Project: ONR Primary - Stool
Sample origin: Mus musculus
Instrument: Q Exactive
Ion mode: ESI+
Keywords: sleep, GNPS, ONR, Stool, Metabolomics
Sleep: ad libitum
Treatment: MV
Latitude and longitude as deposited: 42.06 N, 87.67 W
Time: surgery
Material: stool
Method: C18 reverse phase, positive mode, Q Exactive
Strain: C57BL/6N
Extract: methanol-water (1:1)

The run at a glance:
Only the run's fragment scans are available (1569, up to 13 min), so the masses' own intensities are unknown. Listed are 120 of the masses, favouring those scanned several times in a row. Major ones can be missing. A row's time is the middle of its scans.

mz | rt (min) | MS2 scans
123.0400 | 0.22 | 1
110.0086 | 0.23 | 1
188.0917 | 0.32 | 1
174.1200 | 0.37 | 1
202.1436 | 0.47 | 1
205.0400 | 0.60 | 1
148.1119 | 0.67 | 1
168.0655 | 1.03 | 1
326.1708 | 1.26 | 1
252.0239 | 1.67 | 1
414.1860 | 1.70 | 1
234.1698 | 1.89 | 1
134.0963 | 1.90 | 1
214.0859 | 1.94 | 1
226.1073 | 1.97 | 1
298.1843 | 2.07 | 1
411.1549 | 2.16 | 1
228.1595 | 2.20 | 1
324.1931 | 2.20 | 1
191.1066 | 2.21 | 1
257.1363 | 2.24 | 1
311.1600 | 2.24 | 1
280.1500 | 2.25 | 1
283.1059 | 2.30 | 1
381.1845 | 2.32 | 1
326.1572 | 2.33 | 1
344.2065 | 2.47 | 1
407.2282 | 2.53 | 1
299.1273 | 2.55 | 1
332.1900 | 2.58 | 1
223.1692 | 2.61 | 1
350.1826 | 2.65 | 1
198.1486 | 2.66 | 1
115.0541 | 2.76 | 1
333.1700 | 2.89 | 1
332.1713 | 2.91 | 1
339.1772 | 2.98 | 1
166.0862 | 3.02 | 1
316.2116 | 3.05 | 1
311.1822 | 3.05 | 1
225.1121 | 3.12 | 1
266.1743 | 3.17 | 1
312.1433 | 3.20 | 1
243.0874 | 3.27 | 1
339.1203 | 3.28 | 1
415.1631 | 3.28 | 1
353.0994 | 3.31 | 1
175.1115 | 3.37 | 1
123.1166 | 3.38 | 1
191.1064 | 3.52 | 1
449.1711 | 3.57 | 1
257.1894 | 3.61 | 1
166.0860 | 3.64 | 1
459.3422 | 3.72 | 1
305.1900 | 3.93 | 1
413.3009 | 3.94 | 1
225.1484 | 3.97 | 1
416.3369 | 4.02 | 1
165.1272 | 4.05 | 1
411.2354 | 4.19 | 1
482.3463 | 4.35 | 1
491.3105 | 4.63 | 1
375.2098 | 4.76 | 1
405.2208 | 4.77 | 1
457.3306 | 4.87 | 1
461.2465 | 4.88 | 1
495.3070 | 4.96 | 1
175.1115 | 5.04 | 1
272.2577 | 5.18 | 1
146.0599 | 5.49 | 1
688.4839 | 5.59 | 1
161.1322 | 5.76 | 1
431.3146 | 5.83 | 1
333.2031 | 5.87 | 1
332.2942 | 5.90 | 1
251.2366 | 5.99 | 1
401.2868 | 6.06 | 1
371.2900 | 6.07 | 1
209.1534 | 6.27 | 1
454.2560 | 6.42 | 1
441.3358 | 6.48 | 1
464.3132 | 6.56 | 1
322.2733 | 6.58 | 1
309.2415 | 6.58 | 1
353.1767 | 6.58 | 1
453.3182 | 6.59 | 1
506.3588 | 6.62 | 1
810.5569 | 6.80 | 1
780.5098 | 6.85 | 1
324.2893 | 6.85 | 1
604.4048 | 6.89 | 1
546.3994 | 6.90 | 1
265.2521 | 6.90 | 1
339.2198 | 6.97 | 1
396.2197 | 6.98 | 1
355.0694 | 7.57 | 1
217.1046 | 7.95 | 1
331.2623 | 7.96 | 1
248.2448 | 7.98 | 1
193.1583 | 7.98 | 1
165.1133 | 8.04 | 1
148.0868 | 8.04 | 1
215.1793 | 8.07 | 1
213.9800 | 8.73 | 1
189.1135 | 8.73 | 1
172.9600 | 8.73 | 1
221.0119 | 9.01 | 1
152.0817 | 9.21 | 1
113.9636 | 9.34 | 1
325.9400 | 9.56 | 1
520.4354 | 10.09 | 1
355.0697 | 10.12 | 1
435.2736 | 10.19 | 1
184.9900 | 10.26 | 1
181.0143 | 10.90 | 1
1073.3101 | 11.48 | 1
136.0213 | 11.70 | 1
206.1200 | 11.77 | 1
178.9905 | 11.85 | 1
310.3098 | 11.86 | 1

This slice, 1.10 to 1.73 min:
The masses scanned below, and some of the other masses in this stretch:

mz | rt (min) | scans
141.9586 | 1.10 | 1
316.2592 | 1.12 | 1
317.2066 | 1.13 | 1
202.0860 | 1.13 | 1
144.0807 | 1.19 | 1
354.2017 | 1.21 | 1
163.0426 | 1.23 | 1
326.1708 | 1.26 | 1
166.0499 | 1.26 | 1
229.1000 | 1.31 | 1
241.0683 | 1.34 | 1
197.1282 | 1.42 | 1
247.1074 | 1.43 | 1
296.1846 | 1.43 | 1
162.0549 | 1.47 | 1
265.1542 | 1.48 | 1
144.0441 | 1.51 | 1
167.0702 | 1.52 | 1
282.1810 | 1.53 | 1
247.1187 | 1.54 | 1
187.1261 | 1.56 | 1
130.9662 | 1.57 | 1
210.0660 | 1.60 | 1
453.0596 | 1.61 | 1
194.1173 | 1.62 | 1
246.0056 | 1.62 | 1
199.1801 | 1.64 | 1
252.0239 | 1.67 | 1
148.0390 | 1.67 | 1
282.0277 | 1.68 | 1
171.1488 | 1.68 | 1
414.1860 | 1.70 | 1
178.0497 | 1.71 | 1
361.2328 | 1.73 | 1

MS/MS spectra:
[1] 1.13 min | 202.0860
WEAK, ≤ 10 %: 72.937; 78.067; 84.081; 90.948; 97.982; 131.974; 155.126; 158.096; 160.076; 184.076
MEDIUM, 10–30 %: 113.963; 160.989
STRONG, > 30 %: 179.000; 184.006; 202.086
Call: Ion formula probably C12H12NO2+. A better scan would help confirm this.

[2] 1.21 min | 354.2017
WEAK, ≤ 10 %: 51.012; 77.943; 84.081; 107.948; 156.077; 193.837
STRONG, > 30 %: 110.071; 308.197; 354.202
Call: C17H28N3O5+; most likely C17H27N3O5 as [M+H]+. No structure assigned.
Ranked candidates for C17H27N3O5 [M+H]+: O=C(O)CCCCCCCCCC(=O)NC(Cc1cnc[nH]1)C(=O)O (in silico), p=0.18; none of these, p=0.82
Fragment ions: 354.202: C17H28N3O5+ (precursor); 308.197: C16H26N3O3+ (loss of CH2O2); 156.077: C6H10N3O2+; 110.071: C5H8N3+; 84.081: C5H10N+

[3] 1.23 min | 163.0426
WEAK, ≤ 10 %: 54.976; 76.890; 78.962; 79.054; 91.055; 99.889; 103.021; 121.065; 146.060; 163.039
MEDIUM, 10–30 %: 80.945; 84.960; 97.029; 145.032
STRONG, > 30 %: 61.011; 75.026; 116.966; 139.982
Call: Ion formula probably C6H11O3S+.

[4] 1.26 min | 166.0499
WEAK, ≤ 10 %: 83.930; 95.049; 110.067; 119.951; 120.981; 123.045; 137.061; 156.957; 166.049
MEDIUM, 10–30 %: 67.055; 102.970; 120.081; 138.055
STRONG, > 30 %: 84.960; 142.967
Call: Ion formula probably C8H8NO3+. This spectrum alone may not be enough to confirm it. Much of the strong signal is not assigned to this ion.

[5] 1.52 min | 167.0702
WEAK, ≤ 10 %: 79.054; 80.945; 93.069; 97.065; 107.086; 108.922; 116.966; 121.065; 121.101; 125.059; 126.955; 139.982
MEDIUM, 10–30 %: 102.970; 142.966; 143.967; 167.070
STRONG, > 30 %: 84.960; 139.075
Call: Ion formula probably C9H11O3+. Much of the strong signal is not assigned to this ion.

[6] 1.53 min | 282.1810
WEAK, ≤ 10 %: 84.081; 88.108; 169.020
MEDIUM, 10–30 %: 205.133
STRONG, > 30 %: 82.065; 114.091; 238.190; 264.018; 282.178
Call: Ion formula probably C14H24N3O3+. This ion alone may not settle the call.
Fragment ions: 282.178: C14H24N3O3+ (precursor); 238.190: C13H24N3O+ (loss of CO2); 205.133: C12H17N2O+ (loss of C2H7NO2); 114.091: C6H12NO+; 84.081: C5H10N+; 82.065: C5H8N+

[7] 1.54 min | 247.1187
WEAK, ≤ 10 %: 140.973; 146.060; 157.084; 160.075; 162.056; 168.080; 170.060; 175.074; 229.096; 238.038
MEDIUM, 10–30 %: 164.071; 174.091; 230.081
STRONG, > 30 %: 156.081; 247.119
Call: Ranked ion formulas (unconfirmed): C12H15N4O2+ 0.54. Assuming C12H15N4O2+: fragment formulas: 174.091 C11H12NO+, 170.060 C11H8NO+, 164.071 C9H10NO2+, 162.056 C9H8NO2+, 160.075 C10H10NO+, 156.081 C11H10N+, 146.060 C9H8NO+.

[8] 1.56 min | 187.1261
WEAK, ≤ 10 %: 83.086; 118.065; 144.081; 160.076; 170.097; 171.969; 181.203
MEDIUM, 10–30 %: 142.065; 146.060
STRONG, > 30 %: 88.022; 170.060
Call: Ion formula probably C9H19N2S+. This spectrum alone may not be enough to confirm it. Much of the strong signal is not assigned to this ion.

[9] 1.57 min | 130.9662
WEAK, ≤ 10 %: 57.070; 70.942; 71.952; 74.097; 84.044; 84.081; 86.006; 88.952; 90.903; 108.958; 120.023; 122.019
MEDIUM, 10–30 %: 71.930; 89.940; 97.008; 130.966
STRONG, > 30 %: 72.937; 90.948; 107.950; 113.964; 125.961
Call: Reads as inorganic or metal-containing ion.

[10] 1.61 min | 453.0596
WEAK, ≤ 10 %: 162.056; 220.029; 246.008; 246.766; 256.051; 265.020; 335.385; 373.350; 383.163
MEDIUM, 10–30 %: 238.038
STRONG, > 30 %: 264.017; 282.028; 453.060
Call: Ranked ion formulas (unconfirmed): C18H17N2O10S+ 0.85. If right, neutral C18H16N2O10S, [M+H]+. Assuming C18H17N2O10S+: assigned ions: 282.028 C8H12NO8S+, 264.017 C8H10NO7S+.

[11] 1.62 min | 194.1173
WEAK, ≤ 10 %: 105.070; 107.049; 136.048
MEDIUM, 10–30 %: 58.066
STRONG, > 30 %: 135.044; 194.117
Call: C11H16NO2+; most likely C11H16NO2 as [M]+. No structure assigned.
Ranked candidates for C11H16NO2 [M]+: (4-carboxyphenyl)methyl-trimethylazanium, C[N+](C)(C)Cc1ccc(C(=O)O)cc1, p=0.50; (3-carboxyphenyl)methyl-trimethylazanium, C[N+](C)(C)Cc1cccc(C(=O)O)c1, p=0.06; none of these, p=0.44
Fragment ions: 194.117: C11H16NO2+ (precursor); 135.044: C8H7O2+ (loss of C3H9N); 58.066: C3H8N+

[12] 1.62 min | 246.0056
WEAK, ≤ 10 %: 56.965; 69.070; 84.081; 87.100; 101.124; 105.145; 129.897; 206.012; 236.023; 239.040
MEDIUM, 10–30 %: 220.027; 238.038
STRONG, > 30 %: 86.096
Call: No annotation.

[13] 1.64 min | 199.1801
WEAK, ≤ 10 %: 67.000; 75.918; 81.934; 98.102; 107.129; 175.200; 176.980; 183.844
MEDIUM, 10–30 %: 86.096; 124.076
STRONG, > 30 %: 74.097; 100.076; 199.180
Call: Ion formula C11H23N2O+; adduct and structure open. A better scan would help confirm this.
Fragment ions: 199.180: C11H23N2O+ (precursor); 100.076: C5H10NO+ (loss of C6H13N); 86.096: C5H12N+; 74.097: C4H12N+

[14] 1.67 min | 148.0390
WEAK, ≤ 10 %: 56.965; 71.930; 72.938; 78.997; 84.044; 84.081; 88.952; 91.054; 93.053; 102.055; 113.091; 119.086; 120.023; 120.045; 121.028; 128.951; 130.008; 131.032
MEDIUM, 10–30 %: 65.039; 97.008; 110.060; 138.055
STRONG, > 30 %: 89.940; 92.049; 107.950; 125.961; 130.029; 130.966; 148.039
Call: Ion formula C8H6NO2+; adduct and structure open.

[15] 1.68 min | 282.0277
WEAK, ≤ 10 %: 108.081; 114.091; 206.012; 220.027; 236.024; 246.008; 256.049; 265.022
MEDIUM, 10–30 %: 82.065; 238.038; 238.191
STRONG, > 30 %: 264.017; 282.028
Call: Ranked ion formulas (unconfirmed): C8H12NO8S+ 0.35; C10H14KNO4P+ 0.12. Mass differences fit H2O to 264.017, CO2 to 238.038. Small ions: 114.091 C6H12NO+, 82.065 C5H8N+.

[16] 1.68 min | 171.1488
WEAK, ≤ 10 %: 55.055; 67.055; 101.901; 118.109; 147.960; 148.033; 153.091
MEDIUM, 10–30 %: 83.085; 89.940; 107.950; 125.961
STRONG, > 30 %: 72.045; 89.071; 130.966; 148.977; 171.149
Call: Ion formula probably C9H19N2O+.

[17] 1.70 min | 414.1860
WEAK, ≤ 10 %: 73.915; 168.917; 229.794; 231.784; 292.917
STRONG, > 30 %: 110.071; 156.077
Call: C18H28N3O8+; most likely C18H27N3O8 as [M+H]+. No structure assigned.
Ranked candidates for C18H27N3O8 [M+H]+: CC(C)OC(=O)CC(O)(CC(=O)NC(Cc1cnc[nH]1)C(=O)O)C(=O)OC(C)C (in silico), p=0.06; CC(C)OC(=O)CC(O)(CC(=O)OC(C)C)C(=O)NC(Cc1cnc[nH]1)C(=O)O (in silico), p=0.04; none of these, p=0.90
Fragment ions: 156.077: C6H10N3O2+; 110.071: C5H8N3+

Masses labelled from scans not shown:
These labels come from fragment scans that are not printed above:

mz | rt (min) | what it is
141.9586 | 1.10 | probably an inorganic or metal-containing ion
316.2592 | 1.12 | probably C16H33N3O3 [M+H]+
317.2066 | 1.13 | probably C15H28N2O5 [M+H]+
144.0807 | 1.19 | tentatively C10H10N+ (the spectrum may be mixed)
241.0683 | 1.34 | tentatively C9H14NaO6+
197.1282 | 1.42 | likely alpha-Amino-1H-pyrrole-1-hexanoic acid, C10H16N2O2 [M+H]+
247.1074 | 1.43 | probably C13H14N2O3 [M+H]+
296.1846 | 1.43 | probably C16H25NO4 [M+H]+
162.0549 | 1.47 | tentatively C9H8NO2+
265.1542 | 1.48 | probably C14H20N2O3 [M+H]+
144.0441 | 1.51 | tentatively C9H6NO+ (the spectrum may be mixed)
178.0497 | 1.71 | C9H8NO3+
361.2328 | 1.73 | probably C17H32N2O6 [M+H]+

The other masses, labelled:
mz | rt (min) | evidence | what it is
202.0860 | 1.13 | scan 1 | tentatively C12H12NO2+
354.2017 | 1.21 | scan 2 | probably C17H27N3O5 [M+H]+
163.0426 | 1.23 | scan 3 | tentatively C6H11O3S+
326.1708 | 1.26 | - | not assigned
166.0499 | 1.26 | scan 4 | tentatively C8H8NO3+ (the spectrum may be mixed)
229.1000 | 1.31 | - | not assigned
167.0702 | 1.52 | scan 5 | tentatively C9H11O3+ (the spectrum may be mixed)
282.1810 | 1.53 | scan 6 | tentatively C14H24N3O3+
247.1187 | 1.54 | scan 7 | not assigned
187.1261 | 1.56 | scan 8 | tentatively C9H19N2S+ (the spectrum may be mixed)
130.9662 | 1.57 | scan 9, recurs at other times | probably an inorganic or metal-containing ion (perhaps background, or a peak's tail)
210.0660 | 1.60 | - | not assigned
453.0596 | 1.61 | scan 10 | not assigned
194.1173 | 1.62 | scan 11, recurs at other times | probably C11H16NO2 [M]+ (perhaps background, or a peak's tail)
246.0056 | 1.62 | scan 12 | not assigned
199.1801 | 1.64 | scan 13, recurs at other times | probably C11H23N2O+ (perhaps background, or a peak's tail)
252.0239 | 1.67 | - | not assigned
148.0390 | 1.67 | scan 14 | probably C8H6NO2+
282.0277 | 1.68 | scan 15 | not assigned
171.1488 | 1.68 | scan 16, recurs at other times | tentatively C9H19N2O+ (perhaps background, or a peak's tail)
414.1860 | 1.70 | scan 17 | probably C18H27N3O8 [M+H]+